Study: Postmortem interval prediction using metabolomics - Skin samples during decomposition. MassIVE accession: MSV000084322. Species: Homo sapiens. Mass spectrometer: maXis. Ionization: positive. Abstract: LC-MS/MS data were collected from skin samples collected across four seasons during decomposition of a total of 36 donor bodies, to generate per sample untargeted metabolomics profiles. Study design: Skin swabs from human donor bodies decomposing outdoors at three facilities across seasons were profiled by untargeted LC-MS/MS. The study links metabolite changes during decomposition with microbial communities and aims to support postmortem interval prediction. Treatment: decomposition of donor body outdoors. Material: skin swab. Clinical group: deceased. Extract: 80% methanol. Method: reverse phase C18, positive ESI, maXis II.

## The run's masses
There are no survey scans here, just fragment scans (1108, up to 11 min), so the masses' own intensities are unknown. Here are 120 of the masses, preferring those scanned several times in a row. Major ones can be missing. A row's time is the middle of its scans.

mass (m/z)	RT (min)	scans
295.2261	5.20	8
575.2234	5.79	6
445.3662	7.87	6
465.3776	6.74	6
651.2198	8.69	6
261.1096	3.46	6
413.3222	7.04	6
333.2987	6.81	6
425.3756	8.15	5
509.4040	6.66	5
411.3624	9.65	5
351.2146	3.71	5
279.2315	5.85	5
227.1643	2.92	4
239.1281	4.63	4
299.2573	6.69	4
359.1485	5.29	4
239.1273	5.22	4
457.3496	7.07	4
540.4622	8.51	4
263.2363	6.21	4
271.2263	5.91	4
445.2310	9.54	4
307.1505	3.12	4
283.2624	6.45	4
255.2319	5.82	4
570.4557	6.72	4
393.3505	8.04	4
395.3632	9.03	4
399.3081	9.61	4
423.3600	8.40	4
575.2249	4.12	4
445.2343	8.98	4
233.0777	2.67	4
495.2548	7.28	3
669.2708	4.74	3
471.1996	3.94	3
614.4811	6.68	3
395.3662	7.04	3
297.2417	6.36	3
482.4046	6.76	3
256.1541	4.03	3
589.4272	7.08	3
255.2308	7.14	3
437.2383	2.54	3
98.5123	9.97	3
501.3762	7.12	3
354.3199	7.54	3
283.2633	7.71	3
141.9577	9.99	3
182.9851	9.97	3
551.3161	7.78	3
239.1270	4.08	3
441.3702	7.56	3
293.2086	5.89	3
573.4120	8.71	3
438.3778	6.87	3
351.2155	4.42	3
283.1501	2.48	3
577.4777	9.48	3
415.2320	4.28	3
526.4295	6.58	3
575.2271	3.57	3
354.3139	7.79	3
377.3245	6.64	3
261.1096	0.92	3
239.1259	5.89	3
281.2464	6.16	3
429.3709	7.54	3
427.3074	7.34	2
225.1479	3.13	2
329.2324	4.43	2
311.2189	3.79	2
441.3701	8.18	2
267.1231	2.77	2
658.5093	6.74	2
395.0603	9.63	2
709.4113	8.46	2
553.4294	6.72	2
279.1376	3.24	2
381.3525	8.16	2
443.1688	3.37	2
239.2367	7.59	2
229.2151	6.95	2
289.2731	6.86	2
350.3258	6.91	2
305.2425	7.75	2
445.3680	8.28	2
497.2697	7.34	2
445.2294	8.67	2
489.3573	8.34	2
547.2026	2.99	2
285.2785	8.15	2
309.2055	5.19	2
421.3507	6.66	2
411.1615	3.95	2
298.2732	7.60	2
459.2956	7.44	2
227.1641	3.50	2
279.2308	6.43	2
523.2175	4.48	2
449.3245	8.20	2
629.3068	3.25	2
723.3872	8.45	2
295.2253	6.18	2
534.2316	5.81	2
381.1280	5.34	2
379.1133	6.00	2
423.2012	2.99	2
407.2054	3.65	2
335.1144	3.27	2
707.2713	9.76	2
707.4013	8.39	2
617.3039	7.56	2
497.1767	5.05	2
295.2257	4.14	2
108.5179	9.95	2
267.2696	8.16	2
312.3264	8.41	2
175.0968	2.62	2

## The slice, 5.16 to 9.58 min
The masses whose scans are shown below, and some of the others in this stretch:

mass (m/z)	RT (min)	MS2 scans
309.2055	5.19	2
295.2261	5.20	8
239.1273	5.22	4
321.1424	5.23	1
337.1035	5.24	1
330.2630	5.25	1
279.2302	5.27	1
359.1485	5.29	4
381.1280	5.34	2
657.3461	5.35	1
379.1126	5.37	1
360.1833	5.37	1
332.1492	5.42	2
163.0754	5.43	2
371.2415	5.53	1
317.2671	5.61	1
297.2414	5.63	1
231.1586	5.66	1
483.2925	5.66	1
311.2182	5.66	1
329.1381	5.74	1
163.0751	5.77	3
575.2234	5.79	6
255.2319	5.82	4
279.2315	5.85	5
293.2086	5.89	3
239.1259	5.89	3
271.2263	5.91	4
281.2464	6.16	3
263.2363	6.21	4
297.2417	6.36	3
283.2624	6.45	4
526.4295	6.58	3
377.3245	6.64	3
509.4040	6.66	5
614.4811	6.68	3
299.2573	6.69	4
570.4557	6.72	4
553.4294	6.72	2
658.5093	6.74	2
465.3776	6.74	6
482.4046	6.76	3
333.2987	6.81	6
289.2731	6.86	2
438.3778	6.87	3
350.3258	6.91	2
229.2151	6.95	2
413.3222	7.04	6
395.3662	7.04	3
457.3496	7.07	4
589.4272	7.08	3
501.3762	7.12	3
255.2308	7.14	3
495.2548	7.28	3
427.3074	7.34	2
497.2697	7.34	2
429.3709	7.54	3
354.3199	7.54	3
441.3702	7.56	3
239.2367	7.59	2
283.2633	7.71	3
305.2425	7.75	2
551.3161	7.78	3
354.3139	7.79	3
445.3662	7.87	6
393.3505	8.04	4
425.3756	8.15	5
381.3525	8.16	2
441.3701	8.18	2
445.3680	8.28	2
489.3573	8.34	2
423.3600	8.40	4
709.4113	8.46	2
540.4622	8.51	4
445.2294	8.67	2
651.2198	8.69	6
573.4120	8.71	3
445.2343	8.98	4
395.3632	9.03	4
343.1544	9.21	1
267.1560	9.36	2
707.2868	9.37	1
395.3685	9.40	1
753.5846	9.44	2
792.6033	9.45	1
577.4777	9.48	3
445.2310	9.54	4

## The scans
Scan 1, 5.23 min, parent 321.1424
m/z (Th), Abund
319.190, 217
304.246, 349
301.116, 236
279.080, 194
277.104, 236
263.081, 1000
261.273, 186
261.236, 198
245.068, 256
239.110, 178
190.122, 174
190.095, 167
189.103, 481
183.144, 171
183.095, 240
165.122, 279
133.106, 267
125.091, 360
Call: Mass differences fit C5H8O4 to 189.103. By mass alone: 165.122 C6H17N2O3+.

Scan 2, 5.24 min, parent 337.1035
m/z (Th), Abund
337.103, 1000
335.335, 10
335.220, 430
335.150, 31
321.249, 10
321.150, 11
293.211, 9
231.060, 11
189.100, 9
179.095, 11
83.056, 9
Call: Ion formula probably C18H18NaO5+. This ion alone may not settle the call.

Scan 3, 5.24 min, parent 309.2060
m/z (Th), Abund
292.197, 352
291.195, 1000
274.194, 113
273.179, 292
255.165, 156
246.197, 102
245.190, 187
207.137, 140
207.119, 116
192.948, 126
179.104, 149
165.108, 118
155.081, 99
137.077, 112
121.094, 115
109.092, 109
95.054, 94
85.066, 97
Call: Ion formula probably C18H29O4+. Confidence 0.54.
Fragment ions:
- m/z 291.195 C18H27O3+ (loss of H2O)
- m/z 245.190 C17H25O+ (loss of CH2O2 + H2O)
- m/z 207.137 C13H19O2+
- m/z 207.119 C16H15+
- m/z 85.066 C5H9O+

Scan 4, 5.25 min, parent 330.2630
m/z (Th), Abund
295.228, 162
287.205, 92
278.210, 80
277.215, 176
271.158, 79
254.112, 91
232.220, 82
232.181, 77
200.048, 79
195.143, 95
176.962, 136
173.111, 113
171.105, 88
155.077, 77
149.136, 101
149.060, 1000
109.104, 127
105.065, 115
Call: Ion formula probably C18H36NO4+. Confidence 0.69.
Fragment ions:
- m/z 295.228 C18H31O3+ (loss of H2O + NH3)
- m/z 278.210 C17H28NO2+
- m/z 277.215 C18H29O2+ (loss of 2 H2O + NH3)
- m/z 149.060 C9H9O2+

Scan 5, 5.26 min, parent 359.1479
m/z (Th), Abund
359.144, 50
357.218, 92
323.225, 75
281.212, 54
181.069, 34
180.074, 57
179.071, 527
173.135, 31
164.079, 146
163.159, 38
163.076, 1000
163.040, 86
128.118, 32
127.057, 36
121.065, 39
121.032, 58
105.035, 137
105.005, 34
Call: C20H23O6+; most likely C20H22O6 as [M+H]+. No structure assigned. This scan alone may not settle the call. Confidence 0.77.
Fragment ions:
- m/z 179.071 C10H11O3+
- m/z 163.076 C10H11O2+
- m/z 163.040 C9H7O3+
- m/z 105.035 C7H5O+

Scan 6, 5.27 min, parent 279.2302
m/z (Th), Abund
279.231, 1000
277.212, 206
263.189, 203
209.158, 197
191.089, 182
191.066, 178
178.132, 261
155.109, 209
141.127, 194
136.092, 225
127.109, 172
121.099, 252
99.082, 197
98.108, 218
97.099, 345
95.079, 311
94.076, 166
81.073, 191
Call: Ion formula probably C18H31O2+. This scan alone may not settle the call. Some main peaks are unassigned, so the spectrum may be mixed.

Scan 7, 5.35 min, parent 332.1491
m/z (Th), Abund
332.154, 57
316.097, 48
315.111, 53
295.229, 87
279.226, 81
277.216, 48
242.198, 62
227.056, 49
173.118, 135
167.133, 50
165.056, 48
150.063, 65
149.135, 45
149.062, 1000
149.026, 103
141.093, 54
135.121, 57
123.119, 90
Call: Ion formula probably C18H22NO5+. This scan alone may not settle the call. Some main peaks are unassigned, so the spectrum may be mixed.

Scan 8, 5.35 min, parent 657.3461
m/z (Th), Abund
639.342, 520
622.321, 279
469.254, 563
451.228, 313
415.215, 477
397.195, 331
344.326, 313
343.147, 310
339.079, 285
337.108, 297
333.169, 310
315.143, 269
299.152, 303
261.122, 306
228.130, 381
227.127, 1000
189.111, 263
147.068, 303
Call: Mass differences fit H2O to 639.342.

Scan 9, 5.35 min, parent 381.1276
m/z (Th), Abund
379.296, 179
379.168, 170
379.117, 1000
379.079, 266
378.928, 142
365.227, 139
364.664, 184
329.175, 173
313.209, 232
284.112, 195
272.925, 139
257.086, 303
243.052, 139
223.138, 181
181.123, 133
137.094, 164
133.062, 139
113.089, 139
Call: Comes out with scan 5, and together they fit one molecule, C20H22O6, as [M+H]+ there and [M+Na]+ here. That would make the ion C20H22NaO6+.

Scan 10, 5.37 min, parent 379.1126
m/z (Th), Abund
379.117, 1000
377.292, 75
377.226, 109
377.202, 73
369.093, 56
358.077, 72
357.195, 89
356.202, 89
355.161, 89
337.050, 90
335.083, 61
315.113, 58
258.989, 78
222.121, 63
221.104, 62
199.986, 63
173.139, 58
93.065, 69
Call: Ion formula probably C20H20NaO6+. This ion alone may not settle the call.

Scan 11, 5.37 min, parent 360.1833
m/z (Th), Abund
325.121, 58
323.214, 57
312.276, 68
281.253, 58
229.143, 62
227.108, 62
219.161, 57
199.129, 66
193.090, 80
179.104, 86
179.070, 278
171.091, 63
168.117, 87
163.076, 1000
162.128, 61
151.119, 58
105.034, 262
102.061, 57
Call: Ion formula probably C20H26NO5+. This scan alone may not settle the call. Confidence 0.85.
Fragment ions:
- m/z 229.143 C12H21O4+
- m/z 227.108 C15H15O2+
- m/z 179.070 C10H11O3+
- m/z 163.076 C10H11O2+
- m/z 162.128 C11H16N+
- m/z 105.034 C7H5O+

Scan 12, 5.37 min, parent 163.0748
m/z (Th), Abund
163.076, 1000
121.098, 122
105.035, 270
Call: Ion formula C10H11O2+; adduct and structure open. This scan alone may not settle the call. Confidence 0.98.
Fragment ions:
- m/z 163.076 precursor
- m/z 105.035 C7H5O+ (loss of C3H6O)
Candidates, with the chance of each:
- Allyl benzoate, C=CCOC(=O)c1ccccc1 as [M+H]+: 21%
- Benzoylacetone, CC(=O)CC(=O)c1ccccc1 as [M+H]+: 14%
- 3-hydroxypropyl benzoate, O=C(OCCCO)c1ccccc1 as [M+H-H2O]+: 4%
- none of these: 61%

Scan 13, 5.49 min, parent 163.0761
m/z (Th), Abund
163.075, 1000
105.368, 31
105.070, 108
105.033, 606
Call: Ion formula C10H11O2+; adduct and structure open. This scan alone may not settle the call. Confidence 0.95.
Fragment ions:
- m/z 163.075 precursor
- m/z 105.070 C8H9+ (loss of C2H2O2)
- m/z 105.033 C7H5O+ (loss of C3H6O)
Candidates, with the chance of each:
- Allyl benzoate, C=CCOC(=O)c1ccccc1 as [M+H]+: 19%
- Benzoylacetone, CC(=O)CC(=O)c1ccccc1 as [M+H]+: 12%
- 3-hydroxypropyl benzoate, O=C(OCCCO)c1ccccc1 as [M+H-H2O]+: 4%
- none of these: 65%

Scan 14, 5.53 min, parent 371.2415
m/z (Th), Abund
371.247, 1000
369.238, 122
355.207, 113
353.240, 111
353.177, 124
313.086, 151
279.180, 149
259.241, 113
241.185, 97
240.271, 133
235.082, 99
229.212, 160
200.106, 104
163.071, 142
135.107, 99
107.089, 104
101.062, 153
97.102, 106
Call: Ion formula probably C20H35O6+. This ion alone may not settle the call.

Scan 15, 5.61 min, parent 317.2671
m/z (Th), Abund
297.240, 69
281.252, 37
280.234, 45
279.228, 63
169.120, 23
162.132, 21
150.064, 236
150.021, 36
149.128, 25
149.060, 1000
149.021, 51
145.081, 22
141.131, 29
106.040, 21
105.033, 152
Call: Ion formula C18H37O4+; adduct and structure open. This scan alone may not settle the call.

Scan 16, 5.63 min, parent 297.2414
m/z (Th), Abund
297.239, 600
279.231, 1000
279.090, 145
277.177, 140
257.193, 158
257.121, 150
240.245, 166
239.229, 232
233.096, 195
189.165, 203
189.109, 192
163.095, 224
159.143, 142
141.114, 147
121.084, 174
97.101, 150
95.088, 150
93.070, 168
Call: Tentative formulas, best first: C18H33O3+ 0.41. Mass differences fit H2O to 279.231. By mass alone: 97.101 C7H13+, 93.070 C7H9+.

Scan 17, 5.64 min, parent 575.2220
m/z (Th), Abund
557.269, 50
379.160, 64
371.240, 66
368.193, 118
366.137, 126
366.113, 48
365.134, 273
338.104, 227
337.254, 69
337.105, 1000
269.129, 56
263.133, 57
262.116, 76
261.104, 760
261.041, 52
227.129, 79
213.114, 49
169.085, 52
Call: C31H36NaO9+; most likely C31H36O9 as [M+Na]+. No structure assigned. This scan alone may not settle the call. Confidence 0.74.
Fragment ions:
- m/z 371.240 C27H31O+
- m/z 365.134 C20H22NaO5+
- m/z 261.041 C13H9O6+
- m/z 227.129 C12H19O4+
- m/z 213.114 C11H17O4+

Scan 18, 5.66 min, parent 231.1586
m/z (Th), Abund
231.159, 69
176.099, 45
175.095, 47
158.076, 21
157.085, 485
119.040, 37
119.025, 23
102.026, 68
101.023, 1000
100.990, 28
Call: [M+H]+ of C12H22O4, probably Dibutyl succinate, CCCCOC(=O)CCC(=O)OCCCC. Confidence 0.81. Class: Fatty Acyls.
Fragment ions:
- m/z 231.159 precursor
- m/z 175.095 C8H15O4+ (loss of C4H8)
- m/z 157.085 C8H13O3+ (loss of C4H10O)
- m/z 101.023 C4H5O3+
Candidates for C12H22O4 [M+H]+, with the chance of each:
- Dibutyl succinate, CCCCOC(=O)CCC(=O)OCCCC: 81%
- none of these: 19%

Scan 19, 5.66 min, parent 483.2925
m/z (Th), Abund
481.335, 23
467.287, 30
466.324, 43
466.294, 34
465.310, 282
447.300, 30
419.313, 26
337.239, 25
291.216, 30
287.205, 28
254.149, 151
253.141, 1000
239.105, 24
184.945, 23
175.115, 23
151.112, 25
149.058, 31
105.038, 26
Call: Comes out with scan 18, and together they fit one molecule, C12H22O4, as [M+H]+ there and [2M+Na]+ here. The ion is then C24H44NaO8+.
Fragment ions:
- m/z 253.141 C12H22NaO4+

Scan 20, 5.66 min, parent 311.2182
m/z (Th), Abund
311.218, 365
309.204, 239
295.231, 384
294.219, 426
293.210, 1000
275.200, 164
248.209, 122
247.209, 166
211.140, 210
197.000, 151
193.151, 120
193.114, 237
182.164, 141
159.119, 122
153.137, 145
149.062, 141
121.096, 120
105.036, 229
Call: Ion formula C18H31O4+; adduct and structure open. This scan alone may not settle the call. Some main peaks are unassigned, so the spectrum may be mixed.

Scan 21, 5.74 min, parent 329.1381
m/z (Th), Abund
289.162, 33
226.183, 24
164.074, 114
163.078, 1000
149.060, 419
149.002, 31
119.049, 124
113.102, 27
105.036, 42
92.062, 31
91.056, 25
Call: Ion formula probably C19H21O5+. This scan alone may not settle the call. Some main peaks are unassigned, so the spectrum may be mixed.

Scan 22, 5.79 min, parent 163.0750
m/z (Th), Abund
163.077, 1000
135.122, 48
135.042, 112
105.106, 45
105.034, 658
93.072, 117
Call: C10H11O2+; most likely C10H10O2 as [M+H]+. No structure assigned. Confidence 0.81.
Fragment ions:
- m/z 135.042 C8H7O2+ (loss of C2H4)
- m/z 105.034 C7H5O+ (loss of C3H6O)
Candidates for C10H10O2 [M+H]+, with the chance of each:
- Allyl benzoate, C=CCOC(=O)c1ccccc1: 25%
- 1-(7-methoxycyclohepta-1,3,4,6-tetraen-1-yl)ethanone, COC1=CC=C=CC=C1C(C)=O: 13%
- Benzoylacetone, CC(=O)CC(=O)c1ccccc1: 12%
- 5-methylidene-4-oxatricyclo[5.2.1.02,6]dec-8-en-3-one, C=C1OC(=O)C2C3C=CC(C3)C12: 11%
- none of these: 39%

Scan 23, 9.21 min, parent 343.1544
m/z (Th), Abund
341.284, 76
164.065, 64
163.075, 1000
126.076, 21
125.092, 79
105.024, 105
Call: Tentatively Di(propylene glycol) dibenzoate, CC(COCC(C)OC(=O)c1ccccc1)OC(=O)c1ccccc1 (C20H22O5, [M+H]+). This scan alone may not settle the call. Confidence 0.67.
Fragment ions:
- m/z 163.075 C10H11O2+
Candidates for C20H22O5 [M+H]+, with the chance of each:
- Di(propylene glycol) dibenzoate, CC(COCC(C)OC(=O)c1ccccc1)OC(=O)c1ccccc1: 67%
- 2-(2-benzoyloxypropoxy)propyl benzoate, CC(COC(=O)c1ccccc1)OCC(C)OC(=O)c1ccccc1: 6%
- 3-(3-benzoyloxypropoxy)propyl benzoate, O=C(OCCCOCCCOC(=O)c1ccccc1)c1ccccc1: 6%
- none of these: 21%

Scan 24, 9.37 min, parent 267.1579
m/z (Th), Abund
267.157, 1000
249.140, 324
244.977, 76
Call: Ion formula probably C15H23O4+. This scan alone may not settle the call.

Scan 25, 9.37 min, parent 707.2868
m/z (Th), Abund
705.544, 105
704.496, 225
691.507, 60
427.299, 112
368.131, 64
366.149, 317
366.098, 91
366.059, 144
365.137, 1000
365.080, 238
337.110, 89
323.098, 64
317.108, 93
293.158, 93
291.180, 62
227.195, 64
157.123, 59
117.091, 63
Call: Tentative formulas, best first: C35H47O15+ 0.16.

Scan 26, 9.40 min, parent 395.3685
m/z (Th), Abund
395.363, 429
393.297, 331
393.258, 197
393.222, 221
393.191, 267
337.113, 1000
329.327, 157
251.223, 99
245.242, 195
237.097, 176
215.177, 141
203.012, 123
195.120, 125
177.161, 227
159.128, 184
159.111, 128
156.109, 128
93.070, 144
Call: Ion formula probably C29H47+. This scan alone may not settle the call. Some main peaks are unassigned, so the spectrum may be mixed.

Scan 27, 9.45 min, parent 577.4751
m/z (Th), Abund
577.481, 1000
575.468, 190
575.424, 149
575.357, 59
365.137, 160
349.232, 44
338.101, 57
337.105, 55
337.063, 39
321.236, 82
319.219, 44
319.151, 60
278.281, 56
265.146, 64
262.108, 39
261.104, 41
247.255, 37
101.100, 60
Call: Ion formula probably C36H65O5+. This scan alone may not settle the call.

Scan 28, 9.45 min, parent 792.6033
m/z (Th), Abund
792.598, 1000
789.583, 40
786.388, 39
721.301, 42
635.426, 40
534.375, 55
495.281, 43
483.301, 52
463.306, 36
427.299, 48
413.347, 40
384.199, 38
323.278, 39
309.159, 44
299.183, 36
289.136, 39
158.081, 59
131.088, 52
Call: A weak lead: HexCer 38:2;O3, C44H83NO9, [M+Na]+. This ion alone may not settle the call. Confidence 0.61.
Fragment ions:
- m/z 792.598 precursor
- m/z 534.375 C29H53NNaO6+
- m/z 483.301 C26H43O8+
- m/z 463.306 C25H44NaO6+
- m/z 158.081 C7H12NO3+

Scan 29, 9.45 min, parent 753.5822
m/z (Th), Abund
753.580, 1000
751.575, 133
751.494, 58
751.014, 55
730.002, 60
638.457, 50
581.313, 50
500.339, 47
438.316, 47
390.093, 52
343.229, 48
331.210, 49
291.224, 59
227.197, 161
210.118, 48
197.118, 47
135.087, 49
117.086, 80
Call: Ion formula probably C44H81O9+. This ion alone may not settle the call.

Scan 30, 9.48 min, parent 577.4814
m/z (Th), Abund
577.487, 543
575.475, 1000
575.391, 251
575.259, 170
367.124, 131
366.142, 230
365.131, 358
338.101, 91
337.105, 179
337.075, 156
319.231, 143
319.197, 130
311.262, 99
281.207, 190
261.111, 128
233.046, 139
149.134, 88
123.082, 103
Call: Ion formula probably C36H65O5+. Some main peaks are unassigned, so the spectrum may be mixed.

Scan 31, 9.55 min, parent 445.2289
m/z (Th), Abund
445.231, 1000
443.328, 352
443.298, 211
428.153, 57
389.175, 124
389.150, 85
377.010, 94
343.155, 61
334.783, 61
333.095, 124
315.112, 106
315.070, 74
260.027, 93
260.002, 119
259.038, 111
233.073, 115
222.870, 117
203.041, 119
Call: Ion formula probably C20H39NaO7P+. This scan alone may not settle the call.

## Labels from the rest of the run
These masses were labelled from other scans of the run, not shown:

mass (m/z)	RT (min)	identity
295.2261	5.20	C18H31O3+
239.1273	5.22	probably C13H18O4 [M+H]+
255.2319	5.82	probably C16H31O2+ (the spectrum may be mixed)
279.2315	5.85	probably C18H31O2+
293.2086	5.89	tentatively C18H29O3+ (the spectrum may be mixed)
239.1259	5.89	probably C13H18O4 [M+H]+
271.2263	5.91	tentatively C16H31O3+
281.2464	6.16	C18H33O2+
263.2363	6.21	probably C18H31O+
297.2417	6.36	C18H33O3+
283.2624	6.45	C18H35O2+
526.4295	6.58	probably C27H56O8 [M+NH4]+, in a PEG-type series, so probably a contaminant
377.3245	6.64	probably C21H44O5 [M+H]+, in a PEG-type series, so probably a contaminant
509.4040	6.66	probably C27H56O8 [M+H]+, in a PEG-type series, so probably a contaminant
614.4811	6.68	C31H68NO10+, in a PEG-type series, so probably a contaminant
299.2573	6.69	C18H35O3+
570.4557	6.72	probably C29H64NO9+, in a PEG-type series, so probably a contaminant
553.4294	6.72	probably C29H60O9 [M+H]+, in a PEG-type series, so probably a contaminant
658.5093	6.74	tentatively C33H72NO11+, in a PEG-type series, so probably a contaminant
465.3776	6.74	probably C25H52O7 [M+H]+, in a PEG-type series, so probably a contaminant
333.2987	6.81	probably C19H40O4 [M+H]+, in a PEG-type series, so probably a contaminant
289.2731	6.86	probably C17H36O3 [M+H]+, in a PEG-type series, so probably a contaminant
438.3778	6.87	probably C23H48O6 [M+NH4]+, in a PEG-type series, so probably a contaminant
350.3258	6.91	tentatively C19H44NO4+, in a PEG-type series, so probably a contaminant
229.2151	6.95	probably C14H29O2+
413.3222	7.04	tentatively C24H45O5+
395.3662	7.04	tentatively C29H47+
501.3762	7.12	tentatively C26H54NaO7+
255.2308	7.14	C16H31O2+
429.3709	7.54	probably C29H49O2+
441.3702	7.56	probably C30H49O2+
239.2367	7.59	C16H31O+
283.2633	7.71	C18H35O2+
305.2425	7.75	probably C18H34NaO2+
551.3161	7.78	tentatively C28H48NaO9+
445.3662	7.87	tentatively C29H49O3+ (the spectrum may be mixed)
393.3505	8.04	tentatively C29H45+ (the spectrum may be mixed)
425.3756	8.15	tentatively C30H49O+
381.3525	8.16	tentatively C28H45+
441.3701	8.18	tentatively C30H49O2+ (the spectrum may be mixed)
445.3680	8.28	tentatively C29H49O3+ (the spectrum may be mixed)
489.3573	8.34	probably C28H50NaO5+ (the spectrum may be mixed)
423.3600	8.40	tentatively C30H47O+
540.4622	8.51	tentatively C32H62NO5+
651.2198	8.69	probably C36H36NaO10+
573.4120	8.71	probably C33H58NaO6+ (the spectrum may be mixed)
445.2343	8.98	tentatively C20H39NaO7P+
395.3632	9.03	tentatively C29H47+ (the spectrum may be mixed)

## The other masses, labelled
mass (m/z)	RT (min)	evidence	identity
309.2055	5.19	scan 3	tentatively C18H29O4+
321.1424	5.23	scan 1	no label
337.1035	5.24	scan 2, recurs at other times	tentatively C18H18NaO5+ (perhaps background, or a peak's tail)
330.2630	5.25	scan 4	tentatively C18H36NO4+
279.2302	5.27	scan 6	tentatively C18H31O2+ (the spectrum may be mixed)
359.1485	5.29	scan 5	probably C20H22O6 [M+H]+
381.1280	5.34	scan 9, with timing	probably [M+Na]+ of the molecule that gives 359.1485 (C20H22O6)
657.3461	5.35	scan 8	no label
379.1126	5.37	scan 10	tentatively C20H20NaO6+
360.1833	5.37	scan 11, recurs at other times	tentatively C20H26NO5+ (perhaps background, or a peak's tail)
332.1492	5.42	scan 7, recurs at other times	tentatively C18H22NO5+ (the spectrum may be mixed) (perhaps background, or a peak's tail)
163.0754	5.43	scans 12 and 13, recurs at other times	probably C10H11O2+ (perhaps background, or a peak's tail)
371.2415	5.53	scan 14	tentatively C20H35O6+
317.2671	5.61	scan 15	probably C18H37O4+
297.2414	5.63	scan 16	no label
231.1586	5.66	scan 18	likely Dibutyl succinate, C12H22O4 [M+H]+, usually a lab contaminant
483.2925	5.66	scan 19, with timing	probably [2M+Na]+ of the molecule that gives 231.1586 (likely Dibutyl succinate), usually a lab contaminant
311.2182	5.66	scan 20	probably C18H31O4+ (the spectrum may be mixed)
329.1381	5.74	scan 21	tentatively C19H21O5+ (the spectrum may be mixed)
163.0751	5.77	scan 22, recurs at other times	probably C10H10O2 [M+H]+ (perhaps background, or a peak's tail)
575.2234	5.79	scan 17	probably C31H36O9 [M+Na]+
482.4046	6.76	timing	probably [M+NH4]+ of the molecule that gives 465.3776 (C25H52O7), in a PEG-type series, so probably a contaminant
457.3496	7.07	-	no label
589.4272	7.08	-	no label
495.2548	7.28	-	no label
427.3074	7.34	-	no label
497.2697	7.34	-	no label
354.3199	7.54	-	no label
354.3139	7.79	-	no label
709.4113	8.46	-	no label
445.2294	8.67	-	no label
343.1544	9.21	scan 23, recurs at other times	tentatively Di(propylene glycol) dibenzoate, C20H22O5 [M+H]+, usually a lab contaminant (perhaps background, or a peak's tail)
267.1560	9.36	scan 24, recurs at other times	tentatively C15H23O4+ (perhaps background, or a peak's tail)
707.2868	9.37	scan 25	no label
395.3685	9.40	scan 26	tentatively C29H47+ (the spectrum may be mixed)
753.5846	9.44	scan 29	tentatively C44H81O9+
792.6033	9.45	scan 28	tentatively HexCer 38:2;O3, C44H83NO9 [M+Na]+
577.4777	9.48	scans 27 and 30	tentatively C36H65O5+
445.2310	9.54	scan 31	tentatively C20H39NaO7P+

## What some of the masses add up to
- At 5.29 min, 2 masses probably come from one molecule, C20H22O6: 359.1485 [M+H]+ and 381.1280 [M+Na]+.
- At 5.66 min, 2 masses probably come from one molecule, likely Dibutyl succinate (C12H22O4), usually a lab contaminant: 231.1586 [M+H]+ and 483.2925 [2M+Na]+.
- At 6.74 min, 2 masses probably come from one molecule, C25H52O7, in a PEG-type series, so probably a contaminant: 465.3776 [M+H]+ and 482.4046 [M+NH4]+.